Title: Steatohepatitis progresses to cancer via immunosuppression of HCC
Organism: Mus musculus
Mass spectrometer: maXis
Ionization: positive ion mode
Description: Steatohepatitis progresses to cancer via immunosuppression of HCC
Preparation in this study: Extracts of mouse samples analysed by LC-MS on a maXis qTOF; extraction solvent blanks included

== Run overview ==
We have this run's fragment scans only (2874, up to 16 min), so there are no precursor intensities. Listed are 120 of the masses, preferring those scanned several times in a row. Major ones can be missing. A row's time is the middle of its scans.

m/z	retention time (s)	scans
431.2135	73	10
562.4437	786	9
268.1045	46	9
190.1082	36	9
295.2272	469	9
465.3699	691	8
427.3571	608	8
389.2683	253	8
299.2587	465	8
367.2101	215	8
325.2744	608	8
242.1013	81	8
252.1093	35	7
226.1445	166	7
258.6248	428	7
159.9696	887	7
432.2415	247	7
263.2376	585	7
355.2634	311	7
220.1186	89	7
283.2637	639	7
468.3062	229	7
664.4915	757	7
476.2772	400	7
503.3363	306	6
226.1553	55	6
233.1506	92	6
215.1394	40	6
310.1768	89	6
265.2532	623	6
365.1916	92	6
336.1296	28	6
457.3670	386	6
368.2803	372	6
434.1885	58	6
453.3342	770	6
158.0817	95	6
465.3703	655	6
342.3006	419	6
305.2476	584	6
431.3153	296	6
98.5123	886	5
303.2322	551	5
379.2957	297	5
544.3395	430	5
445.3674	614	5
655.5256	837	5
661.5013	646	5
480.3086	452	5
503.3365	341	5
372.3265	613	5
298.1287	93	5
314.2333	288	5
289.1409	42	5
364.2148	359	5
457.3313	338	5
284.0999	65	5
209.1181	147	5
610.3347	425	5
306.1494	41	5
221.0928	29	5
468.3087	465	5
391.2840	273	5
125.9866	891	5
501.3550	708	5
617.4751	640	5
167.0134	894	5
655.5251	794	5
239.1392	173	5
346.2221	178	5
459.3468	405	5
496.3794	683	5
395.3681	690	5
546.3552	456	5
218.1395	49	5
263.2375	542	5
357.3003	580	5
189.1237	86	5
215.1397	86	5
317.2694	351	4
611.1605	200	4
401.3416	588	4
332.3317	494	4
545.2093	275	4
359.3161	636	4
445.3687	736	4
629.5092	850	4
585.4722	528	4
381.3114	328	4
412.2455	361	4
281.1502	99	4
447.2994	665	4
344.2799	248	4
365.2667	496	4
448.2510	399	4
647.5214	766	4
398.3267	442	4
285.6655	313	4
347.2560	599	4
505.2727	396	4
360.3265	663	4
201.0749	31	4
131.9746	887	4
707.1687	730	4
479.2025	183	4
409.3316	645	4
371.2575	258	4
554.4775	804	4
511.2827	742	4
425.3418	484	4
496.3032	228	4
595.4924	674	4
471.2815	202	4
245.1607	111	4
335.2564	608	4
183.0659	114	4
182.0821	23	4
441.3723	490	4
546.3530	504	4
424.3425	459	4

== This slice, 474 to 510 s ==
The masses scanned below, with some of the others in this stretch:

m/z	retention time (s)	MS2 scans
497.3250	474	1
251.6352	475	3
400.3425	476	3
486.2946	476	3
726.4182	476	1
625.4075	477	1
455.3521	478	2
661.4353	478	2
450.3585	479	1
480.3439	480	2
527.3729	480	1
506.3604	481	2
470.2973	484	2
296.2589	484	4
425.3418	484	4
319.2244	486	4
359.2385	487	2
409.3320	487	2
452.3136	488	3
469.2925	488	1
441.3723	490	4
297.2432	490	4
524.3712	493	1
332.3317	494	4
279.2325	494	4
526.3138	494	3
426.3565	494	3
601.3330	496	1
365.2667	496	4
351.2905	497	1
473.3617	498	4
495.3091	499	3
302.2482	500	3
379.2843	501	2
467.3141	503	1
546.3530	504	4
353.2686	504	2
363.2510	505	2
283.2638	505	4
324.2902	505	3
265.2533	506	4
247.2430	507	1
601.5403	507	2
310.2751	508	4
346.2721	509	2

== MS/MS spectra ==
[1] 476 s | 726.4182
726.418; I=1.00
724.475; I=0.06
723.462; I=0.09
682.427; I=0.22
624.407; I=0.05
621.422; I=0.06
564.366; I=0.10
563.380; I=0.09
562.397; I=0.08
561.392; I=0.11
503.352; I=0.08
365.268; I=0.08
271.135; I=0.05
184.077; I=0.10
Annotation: Precursor loses CO2 to 682.427, C6H10O5 to 564.366.

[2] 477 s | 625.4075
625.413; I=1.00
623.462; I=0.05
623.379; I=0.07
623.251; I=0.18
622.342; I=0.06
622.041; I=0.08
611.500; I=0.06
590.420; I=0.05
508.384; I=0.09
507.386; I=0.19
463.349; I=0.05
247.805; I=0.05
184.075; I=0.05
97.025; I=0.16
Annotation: Unknown.

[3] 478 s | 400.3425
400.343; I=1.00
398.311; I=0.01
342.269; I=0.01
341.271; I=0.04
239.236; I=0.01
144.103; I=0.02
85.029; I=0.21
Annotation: acylcarnitine; CAR 16:0; C23H45NO4; [M+H]+.
Assigned peaks: 85.029 C4H5O2+; 239.236 C16H31O+; 341.271 C20H37O4+ (loss of C3H9N); 400.343 C23H46NO4+ (precursor)

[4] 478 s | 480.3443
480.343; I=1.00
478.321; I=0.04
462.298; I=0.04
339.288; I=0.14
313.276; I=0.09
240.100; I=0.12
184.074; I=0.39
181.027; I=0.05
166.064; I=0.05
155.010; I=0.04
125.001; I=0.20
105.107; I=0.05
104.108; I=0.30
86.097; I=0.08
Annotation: Ion C24H51NO6P+, likely [M+H]+ of C24H50NO6P; structure open. Class: Glycerophospholipids.
Assigned peaks: 86.097 C5H12N+; 104.108 C5H14NO+; 125.001 C2H6O4P+; 155.010 C3H8O5P+; 166.064 C5H13NO3P+; 181.027 C5H10O5P+; 184.074 C5H15NO4P+; 240.100 C8H19NO5P+; 339.288 C21H39O3+; 480.343 C24H51NO6P+ (precursor)

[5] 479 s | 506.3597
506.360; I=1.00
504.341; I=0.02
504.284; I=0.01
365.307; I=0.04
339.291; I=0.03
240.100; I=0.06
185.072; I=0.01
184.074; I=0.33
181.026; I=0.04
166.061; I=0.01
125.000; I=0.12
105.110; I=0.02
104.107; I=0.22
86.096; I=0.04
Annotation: [M+H]+ of LPC O-18:2, C26H52NO6P.
Assigned peaks: 86.096 C5H12N+; 104.107 C5H14NO+; 125.000 C2H6O4P+; 181.026 C5H10O5P+; 184.074 C5H15NO4P+; 240.100 C8H19NO5P+; 339.291 C21H39O3+; 365.307 C23H41O3+; 506.360 C26H53NO6P+ (precursor)

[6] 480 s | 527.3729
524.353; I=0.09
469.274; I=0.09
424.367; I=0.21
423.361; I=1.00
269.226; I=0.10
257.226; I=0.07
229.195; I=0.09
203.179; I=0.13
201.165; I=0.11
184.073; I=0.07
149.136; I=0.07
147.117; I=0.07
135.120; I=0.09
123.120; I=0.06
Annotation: Ion formula C33H51O5+; adduct and structure open.
Assigned peaks: 147.117 C11H15+; 201.165 C15H21+; 203.179 C15H23+; 229.195 C17H25+; 257.226 C19H29+; 269.226 C20H29+; 423.361 C30H47O+

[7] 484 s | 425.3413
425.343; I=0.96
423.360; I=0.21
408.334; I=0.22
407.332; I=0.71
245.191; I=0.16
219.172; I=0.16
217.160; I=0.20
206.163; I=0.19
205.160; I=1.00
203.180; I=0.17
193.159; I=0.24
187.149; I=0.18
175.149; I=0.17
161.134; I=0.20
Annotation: Ion formula C29H45O2+; adduct and structure open. Class: Prenol lipids.
Assigned peaks: 175.149 C13H19+; 187.149 C14H19+; 193.159 C13H21O+; 203.180 C15H23+; 205.160 C14H21O+; 217.160 C15H21O+; 245.191 C17H25O+; 407.332 C29H43O+ (loss of H2O); 425.343 C29H45O2+ (precursor)

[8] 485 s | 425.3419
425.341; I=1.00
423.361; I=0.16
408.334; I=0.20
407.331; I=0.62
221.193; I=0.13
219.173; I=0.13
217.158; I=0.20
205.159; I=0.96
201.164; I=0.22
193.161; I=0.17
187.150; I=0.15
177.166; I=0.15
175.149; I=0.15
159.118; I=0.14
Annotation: Ion formula C29H45O2+; adduct and structure open. Class: Prenol lipids.
Assigned peaks: 159.118 C12H15+; 175.149 C13H19+; 187.150 C14H19+; 201.164 C15H21+; 205.159 C14H21O+; 217.158 C15H21O+; 407.331 C29H43O+ (loss of H2O); 425.341 C29H45O2+ (precursor)

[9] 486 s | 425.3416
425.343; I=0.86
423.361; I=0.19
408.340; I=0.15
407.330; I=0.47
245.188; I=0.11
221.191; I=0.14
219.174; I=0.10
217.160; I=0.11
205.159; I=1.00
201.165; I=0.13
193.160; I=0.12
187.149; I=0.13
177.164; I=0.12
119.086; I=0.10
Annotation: Ion formula C29H45O2+; adduct and structure open.
Assigned peaks: 119.086 C9H11+; 177.164 C13H21+; 187.149 C14H19+; 193.160 C13H21O+; 201.165 C15H21+; 205.159 C14H21O+; 217.160 C15H21O+; 219.174 C15H23O+; 221.191 C15H25O+; 407.330 C29H43O+ (loss of H2O); 408.340 C29H44O+•; 425.343 C29H45O2+ (precursor)

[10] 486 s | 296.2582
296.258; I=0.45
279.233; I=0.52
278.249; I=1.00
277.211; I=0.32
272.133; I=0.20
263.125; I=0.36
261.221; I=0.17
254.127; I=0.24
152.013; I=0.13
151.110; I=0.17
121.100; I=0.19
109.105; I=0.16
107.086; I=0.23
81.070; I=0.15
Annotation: Ion formula C18H34NO2+; adduct and structure open.
Assigned peaks: 81.070 C6H9+; 107.086 C8H11+; 261.221 C18H29O+ (loss of H2O + NH3); 278.249 C18H32NO+ (loss of H2O); 279.233 C18H31O2+ (loss of NH3); 296.258 C18H34NO2+ (precursor)

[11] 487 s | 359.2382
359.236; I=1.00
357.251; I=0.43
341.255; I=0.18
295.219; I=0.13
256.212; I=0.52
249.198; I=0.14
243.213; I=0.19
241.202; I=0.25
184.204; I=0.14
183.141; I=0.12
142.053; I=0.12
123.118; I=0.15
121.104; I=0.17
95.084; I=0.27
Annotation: Small ions: 123.118 C9H15+.

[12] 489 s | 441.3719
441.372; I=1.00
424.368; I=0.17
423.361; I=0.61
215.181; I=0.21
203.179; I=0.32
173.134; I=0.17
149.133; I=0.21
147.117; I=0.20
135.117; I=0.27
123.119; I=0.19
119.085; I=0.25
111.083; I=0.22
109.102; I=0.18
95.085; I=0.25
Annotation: Ion formula C30H49O2+; adduct and structure open. Class: Prenol lipids.
Assigned peaks: 95.085 C7H11+; 109.102 C8H13+; 119.085 C9H11+; 135.117 C10H15+; 147.117 C11H15+; 149.133 C11H17+; 203.179 C15H23+; 215.181 C16H23+; 423.361 C30H47O+ (loss of H2O); 424.368 C30H48O+•; 441.372 C30H49O2+ (precursor)

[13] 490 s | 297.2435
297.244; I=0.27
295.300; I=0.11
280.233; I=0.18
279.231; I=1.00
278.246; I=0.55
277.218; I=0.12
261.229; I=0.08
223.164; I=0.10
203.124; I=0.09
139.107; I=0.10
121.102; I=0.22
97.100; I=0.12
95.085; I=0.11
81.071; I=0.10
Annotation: Ion formula C18H33O3+; adduct and structure open.
Assigned peaks: 81.071 C6H9+; 121.102 C9H13+; 279.231 C18H31O2+ (loss of H2O); 297.244 C18H33O3+ (precursor)

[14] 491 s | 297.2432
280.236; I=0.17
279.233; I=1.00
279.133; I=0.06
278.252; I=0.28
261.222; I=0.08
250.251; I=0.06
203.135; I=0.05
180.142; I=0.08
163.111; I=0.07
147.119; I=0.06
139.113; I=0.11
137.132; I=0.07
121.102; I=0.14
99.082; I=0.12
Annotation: Ion formula C18H33O3+; adduct and structure open.
Assigned peaks: 121.102 C9H13+; 137.132 C10H17+; 139.113 C9H15O+; 261.222 C18H29O+ (loss of 2 H2O); 279.233 C18H31O2+ (loss of H2O)

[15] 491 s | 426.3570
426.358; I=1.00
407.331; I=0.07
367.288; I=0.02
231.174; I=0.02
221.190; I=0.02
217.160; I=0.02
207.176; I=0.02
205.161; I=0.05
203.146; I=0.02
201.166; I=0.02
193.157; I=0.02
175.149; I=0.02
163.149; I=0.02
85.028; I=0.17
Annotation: [M+H]+ of CAR 18:1, C25H47NO4 (rule-based lipid annotation).
Assigned peaks: 85.028 C4H5O2+; 163.149 C12H19+; 175.149 C13H19+; 207.176 C14H23O+; 217.160 C15H21O+; 221.190 C15H25O+; 231.174 C16H23O+; 426.358 C25H48NO4+ (precursor)

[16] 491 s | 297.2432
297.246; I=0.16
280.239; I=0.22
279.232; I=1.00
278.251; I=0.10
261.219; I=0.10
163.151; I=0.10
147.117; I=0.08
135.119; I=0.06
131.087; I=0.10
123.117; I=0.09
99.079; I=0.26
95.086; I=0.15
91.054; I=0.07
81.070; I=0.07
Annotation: Ion formula C18H33O3+; adduct and structure open.
Assigned peaks: 81.070 C6H9+; 91.054 C7H7+; 95.086 C7H11+; 123.117 C9H15+; 131.087 C10H11+; 147.117 C11H15+; 279.232 C18H31O2+ (loss of H2O); 297.246 C18H33O3+ (precursor)

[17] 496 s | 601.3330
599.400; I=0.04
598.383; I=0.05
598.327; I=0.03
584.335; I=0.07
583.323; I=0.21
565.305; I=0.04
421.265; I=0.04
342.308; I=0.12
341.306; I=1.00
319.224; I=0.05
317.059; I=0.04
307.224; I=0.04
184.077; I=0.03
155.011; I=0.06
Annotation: Probably LPI 18:0, C27H53O12P, as [M+H]+. This scan alone may not settle the call.
Assigned peaks: 155.011 C3H8O5P+; 341.306 C21H41O3+; 583.323 C27H52O11P+ (loss of H2O)

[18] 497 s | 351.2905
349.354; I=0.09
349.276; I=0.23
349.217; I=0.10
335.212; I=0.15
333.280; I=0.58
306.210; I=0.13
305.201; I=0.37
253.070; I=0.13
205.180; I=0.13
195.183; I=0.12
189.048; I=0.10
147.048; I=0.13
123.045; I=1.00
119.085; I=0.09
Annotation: Ion formula C22H39O3+; adduct and structure open.
Structure candidates for C22H38O3 [M+H]+, most likely first: 5-(15-hydroxyhexadecyl)benzene-1,3-diol, CC(O)CCCCCCCCCCCCCCc1cc(O)cc(O)c1, p=6%; 2-(5-hydroxy-2,3-dimethyltetradecyl)benzene-1,4-diol, CCCCCCCCCC(O)CC(C)C(C)Cc1cc(O)ccc1O, p=4%; not listed, p=90%
Assigned peaks: 119.085 C9H11+; 123.045 C7H7O2+; 205.180 C11H25O3+; 333.280 C22H37O2+ (loss of H2O)

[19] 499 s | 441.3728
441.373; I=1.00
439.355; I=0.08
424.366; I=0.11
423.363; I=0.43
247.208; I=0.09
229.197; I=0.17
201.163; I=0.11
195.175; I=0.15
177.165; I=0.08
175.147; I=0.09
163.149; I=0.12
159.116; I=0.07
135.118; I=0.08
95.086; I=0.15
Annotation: Level 3: C30H48O2 | [M+H]+ | Soyaspongenol C or isomer | C12(C)CCC3C(C)(CO)C(O)CCC3(C)C1CC=C1C3CC(C)(C)C=CC3(C)CCC12C.
Assigned peaks: 95.086 C7H11+; 135.118 C10H15+; 159.116 C12H15+; 163.149 C12H19+; 175.147 C13H19+; 177.165 C13H21+; 201.163 C15H21+; 229.197 C17H25+; 247.208 C17H27O+; 423.363 C30H47O+ (loss of H2O); 441.373 C30H49O2+ (precursor)

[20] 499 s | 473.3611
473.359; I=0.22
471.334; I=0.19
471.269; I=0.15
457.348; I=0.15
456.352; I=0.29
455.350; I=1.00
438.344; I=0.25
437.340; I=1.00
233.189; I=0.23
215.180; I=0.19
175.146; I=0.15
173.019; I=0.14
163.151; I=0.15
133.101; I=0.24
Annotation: Best ion formula, uncertain: C30H49O4+.
Assigned peaks: 133.101 C10H13+; 215.180 C16H23+; 437.340 C30H45O2+ (loss of 2 H2O); 455.350 C30H47O3+ (loss of H2O); 473.359 C30H49O4+ (precursor)

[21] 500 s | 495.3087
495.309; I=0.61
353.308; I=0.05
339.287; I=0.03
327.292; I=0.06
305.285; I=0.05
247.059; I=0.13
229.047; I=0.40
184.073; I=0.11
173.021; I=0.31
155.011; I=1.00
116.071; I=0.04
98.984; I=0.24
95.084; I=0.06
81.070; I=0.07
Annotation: Probably LPG O-18:2, C24H47O8P, as [M+H]+.
Assigned peaks: 81.070 C6H9+; 98.984 H4O4P+; 155.011 C3H8O5P+; 173.021 C3H10O6P+; 229.047 C6H14O7P+; 305.285 C21H37O+; 327.292 C20H39O3+; 495.309 C24H48O8P+ (precursor)

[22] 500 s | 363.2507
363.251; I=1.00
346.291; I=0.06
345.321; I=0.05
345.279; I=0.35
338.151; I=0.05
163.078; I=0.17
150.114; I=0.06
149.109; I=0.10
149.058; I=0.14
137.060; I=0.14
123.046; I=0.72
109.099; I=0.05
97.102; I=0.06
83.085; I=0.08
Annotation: Best ion formula, uncertain: C20H36NaO4+.

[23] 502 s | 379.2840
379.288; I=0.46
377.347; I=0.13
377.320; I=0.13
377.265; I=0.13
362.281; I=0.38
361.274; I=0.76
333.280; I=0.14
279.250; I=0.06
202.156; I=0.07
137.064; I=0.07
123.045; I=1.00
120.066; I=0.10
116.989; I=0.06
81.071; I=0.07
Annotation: Ion C23H39O4+, likely [M+H]+ of C23H38O4; structure open.
Structure candidates for C23H38O4 [M+H]+, most likely first: 17-(3,5-dihydroxyphenyl)heptadecanoic acid, O=C(O)CCCCCCCCCCCCCCCCc1cc(O)cc(O)c1 (in silico), p=10%; not listed, p=90%
Assigned peaks: 81.071 C6H9+; 123.045 C7H7O2+; 333.280 C22H37O2+ (loss of CH2O2); 361.274 C23H37O3+ (loss of H2O); 362.281 C23H38O3+•; 379.288 C23H39O4+ (precursor)

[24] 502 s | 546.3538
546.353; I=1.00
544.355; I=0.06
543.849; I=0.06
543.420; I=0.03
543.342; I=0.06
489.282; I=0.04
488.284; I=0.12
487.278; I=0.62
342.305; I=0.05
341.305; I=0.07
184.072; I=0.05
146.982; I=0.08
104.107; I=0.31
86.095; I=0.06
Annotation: [M+Na]+ of C26H54NO7P. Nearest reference: LPC 18:0; the fit is partial. Branching and the place of the chain on the backbone are not determined.
Assigned peaks: 104.107 C5H14NO+; 146.982 C2H5NaO4P+; 341.305 C21H41O3+; 487.278 C23H45NaO7P+ (loss of C3H9N); 546.353 C26H54NNaO7P+ (precursor)

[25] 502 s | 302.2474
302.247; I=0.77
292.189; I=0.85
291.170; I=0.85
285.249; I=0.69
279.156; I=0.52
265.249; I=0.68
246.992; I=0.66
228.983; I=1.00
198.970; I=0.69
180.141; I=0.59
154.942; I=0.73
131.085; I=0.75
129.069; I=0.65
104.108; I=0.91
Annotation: Best ion formula, uncertain: C20H32NO+. This scan alone may not settle the call. Some main peaks are unassigned, so the spectrum may be mixed.

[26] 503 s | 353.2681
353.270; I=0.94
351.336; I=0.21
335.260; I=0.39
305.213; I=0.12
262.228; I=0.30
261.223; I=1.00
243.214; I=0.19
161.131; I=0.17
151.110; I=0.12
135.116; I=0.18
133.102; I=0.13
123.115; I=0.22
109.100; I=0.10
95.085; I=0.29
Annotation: A weak lead: MG 18:3, C21H36O4, [M+H]+.
Assigned peaks: 95.085 C7H11+; 133.102 C10H13+; 135.116 C10H15+; 261.223 C18H29O+ (loss of C3H8O3); 305.213 C19H29O3+; 335.260 C21H35O3+ (loss of H2O); 353.270 C21H37O4+ (precursor)

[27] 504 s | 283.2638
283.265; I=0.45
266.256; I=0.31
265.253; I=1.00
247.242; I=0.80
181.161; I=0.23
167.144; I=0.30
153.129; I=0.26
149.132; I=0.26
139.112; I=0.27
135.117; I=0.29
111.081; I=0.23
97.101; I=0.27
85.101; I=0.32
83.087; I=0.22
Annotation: Ion formula C18H35O2+; adduct and structure open.
Assigned peaks: 83.087 C6H11+; 85.101 C6H13+; 97.101 C7H13+; 111.081 C7H11O+; 135.117 C10H15+; 139.112 C9H15O+; 149.132 C11H17+; 153.129 C10H17O+; 167.144 C11H19O+; 247.242 C18H31+ (loss of 2 H2O); 265.253 C18H33O+ (loss of H2O); 283.265 C18H35O2+ (precursor)

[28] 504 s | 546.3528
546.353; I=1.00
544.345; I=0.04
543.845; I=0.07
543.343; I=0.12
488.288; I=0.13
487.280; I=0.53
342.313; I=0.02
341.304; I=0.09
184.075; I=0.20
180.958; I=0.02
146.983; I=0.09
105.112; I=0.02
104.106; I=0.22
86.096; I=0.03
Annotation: Level 3: C26H54NO7P | [M+Na]+ | LPC 18:0 or isomer. Compound class: lysophosphatidylcholine.
Assigned peaks: 104.106 C5H14NO+; 146.983 C2H5NaO4P+; 184.075 C12H10NO+; 341.304 C21H41O3+; 487.280 C23H45NaO7P+ (loss of C3H9N); 546.353 C26H54NNaO7P+ (precursor)

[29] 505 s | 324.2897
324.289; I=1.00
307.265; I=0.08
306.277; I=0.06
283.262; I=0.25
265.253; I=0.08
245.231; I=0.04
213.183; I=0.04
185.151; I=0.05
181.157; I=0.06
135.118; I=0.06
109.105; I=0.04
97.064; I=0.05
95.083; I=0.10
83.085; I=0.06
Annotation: Ion formula C20H38NO2+; adduct and structure open.
Assigned peaks: 83.085 C6H11+; 97.064 C6H9O+; 135.118 C10H15+; 265.253 C18H33O+ (loss of C2H5NO); 283.262 C18H35O2+ (loss of C2H3N); 307.265 C20H35O2+ (loss of NH3); 324.289 C20H38NO2+ (precursor)

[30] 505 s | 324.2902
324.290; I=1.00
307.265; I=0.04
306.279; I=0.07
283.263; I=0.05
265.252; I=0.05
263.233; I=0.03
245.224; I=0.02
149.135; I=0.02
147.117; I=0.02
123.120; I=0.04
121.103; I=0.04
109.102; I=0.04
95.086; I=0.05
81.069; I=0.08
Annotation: Ion formula C20H38NO2+; adduct and structure open.
Assigned peaks: 81.069 C6H9+; 95.086 C7H11+; 109.102 C8H13+; 147.117 C11H15+; 265.252 C18H33O+ (loss of C2H5NO); 283.263 C18H35O2+ (loss of C2H3N); 306.279 C20H36NO+ (loss of H2O); 307.265 C20H35O2+ (loss of NH3); 324.290 C20H38NO2+ (precursor)

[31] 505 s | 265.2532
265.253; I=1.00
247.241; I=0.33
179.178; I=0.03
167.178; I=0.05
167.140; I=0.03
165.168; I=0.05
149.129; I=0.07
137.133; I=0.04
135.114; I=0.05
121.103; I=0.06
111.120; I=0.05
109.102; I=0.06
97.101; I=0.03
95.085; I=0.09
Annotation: Ion formula C18H33O+; adduct and structure open. This scan alone may not settle the call.
Assigned peaks: 97.101 C7H13+; 109.102 C8H13+; 137.133 C10H17+; 247.241 C18H31+ (loss of H2O); 265.253 C18H33O+ (precursor)

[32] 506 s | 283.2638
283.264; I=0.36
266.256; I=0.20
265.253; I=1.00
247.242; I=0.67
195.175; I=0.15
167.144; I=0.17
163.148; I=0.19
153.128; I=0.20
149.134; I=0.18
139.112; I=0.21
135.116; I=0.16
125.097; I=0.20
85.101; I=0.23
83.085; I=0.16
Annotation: Ion formula C18H35O2+; adduct and structure open.
Assigned peaks: 83.085 C6H11+; 85.101 C6H13+; 125.097 C8H13O+; 135.116 C10H15+; 139.112 C9H15O+; 149.134 C11H17+; 153.128 C10H17O+; 167.144 C11H19O+; 195.175 C13H23O+ (loss of C5H12O); 247.242 C18H31+ (loss of 2 H2O); 265.253 C18H33O+ (loss of H2O); 283.264 C18H35O2+ (precursor)

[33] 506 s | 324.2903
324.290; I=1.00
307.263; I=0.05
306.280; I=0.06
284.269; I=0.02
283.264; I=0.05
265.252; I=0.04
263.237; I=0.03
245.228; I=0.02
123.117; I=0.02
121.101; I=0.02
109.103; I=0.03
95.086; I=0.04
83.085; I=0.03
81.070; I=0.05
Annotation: Ion formula C20H38NO2+; adduct and structure open.
Assigned peaks: 81.070 C6H9+; 95.086 C7H11+; 121.101 C9H13+; 123.117 C9H15+; 245.228 C18H29+; 263.237 C18H31O+ (loss of C2H7NO); 265.252 C18H33O+ (loss of C2H5NO); 283.264 C18H35O2+ (loss of C2H3N); 306.280 C20H36NO+ (loss of H2O); 307.263 C20H35O2+ (loss of NH3); 324.290 C20H38NO2+ (precursor)

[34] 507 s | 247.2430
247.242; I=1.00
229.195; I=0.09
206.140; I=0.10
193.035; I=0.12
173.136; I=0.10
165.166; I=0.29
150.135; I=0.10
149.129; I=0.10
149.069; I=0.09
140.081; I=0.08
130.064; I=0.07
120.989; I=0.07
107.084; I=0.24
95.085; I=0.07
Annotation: Best ion formula, uncertain: C18H31+.

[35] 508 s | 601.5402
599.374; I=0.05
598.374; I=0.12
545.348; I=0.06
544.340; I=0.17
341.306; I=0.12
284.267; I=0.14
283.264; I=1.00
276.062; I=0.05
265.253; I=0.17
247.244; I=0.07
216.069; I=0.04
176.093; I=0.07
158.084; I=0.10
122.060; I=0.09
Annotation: Best ion formula, uncertain: C36H73O6+.
Assigned peaks: 247.244 C18H31+; 265.253 C18H33O+; 283.264 C18H35O2+; 341.306 C21H41O3+

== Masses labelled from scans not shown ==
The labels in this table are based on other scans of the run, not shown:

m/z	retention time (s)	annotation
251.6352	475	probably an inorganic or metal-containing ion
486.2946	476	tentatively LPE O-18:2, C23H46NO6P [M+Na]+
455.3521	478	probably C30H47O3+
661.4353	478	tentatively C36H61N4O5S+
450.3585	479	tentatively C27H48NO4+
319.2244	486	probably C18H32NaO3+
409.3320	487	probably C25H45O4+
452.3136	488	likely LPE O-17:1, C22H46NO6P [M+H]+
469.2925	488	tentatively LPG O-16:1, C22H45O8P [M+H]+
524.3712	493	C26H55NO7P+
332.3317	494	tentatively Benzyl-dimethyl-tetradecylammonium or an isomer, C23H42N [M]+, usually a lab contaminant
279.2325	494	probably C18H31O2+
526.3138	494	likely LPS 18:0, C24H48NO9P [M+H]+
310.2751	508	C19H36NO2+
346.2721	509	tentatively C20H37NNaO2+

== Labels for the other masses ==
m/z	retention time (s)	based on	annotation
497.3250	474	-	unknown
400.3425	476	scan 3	CAR 16:0, C23H45NO4 [M+H]+
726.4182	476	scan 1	unknown
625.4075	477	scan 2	unknown
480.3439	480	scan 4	probably C24H50NO6P [M+H]+
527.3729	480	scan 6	C33H51O5+
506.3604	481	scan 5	LPC O-18:2, C26H52NO6P [M+H]+
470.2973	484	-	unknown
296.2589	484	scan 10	C18H34NO2+
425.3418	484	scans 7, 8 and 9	C29H45O2+
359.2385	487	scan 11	unknown
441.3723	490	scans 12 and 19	tentatively Soyaspongenol C or an isomer, C30H48O2 [M+H]+
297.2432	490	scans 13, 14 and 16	C18H33O3+
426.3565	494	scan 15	CAR 18:1, C25H47NO4 [M+H]+
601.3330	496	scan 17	likely LPI 18:0, C27H53O12P [M+H]+
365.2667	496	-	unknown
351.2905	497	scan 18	C22H39O3+
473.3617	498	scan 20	tentatively C30H49O4+
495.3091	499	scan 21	likely LPG O-18:2, C24H47O8P [M+H]+
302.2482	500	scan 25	tentatively C20H32NO+ (the spectrum may be mixed)
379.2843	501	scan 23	probably C23H38O4 [M+H]+
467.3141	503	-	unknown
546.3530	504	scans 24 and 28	tentatively LPC 18:0 or an isomer, C26H54NO7P [M+Na]+
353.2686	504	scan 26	tentatively MG 18:3, C21H36O4 [M+H]+
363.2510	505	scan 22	tentatively C20H36NaO4+
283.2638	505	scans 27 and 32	C18H35O2+
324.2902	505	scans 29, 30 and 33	C20H38NO2+
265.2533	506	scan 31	probably C18H33O+
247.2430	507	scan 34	tentatively C18H31+
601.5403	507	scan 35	tentatively C36H73O6+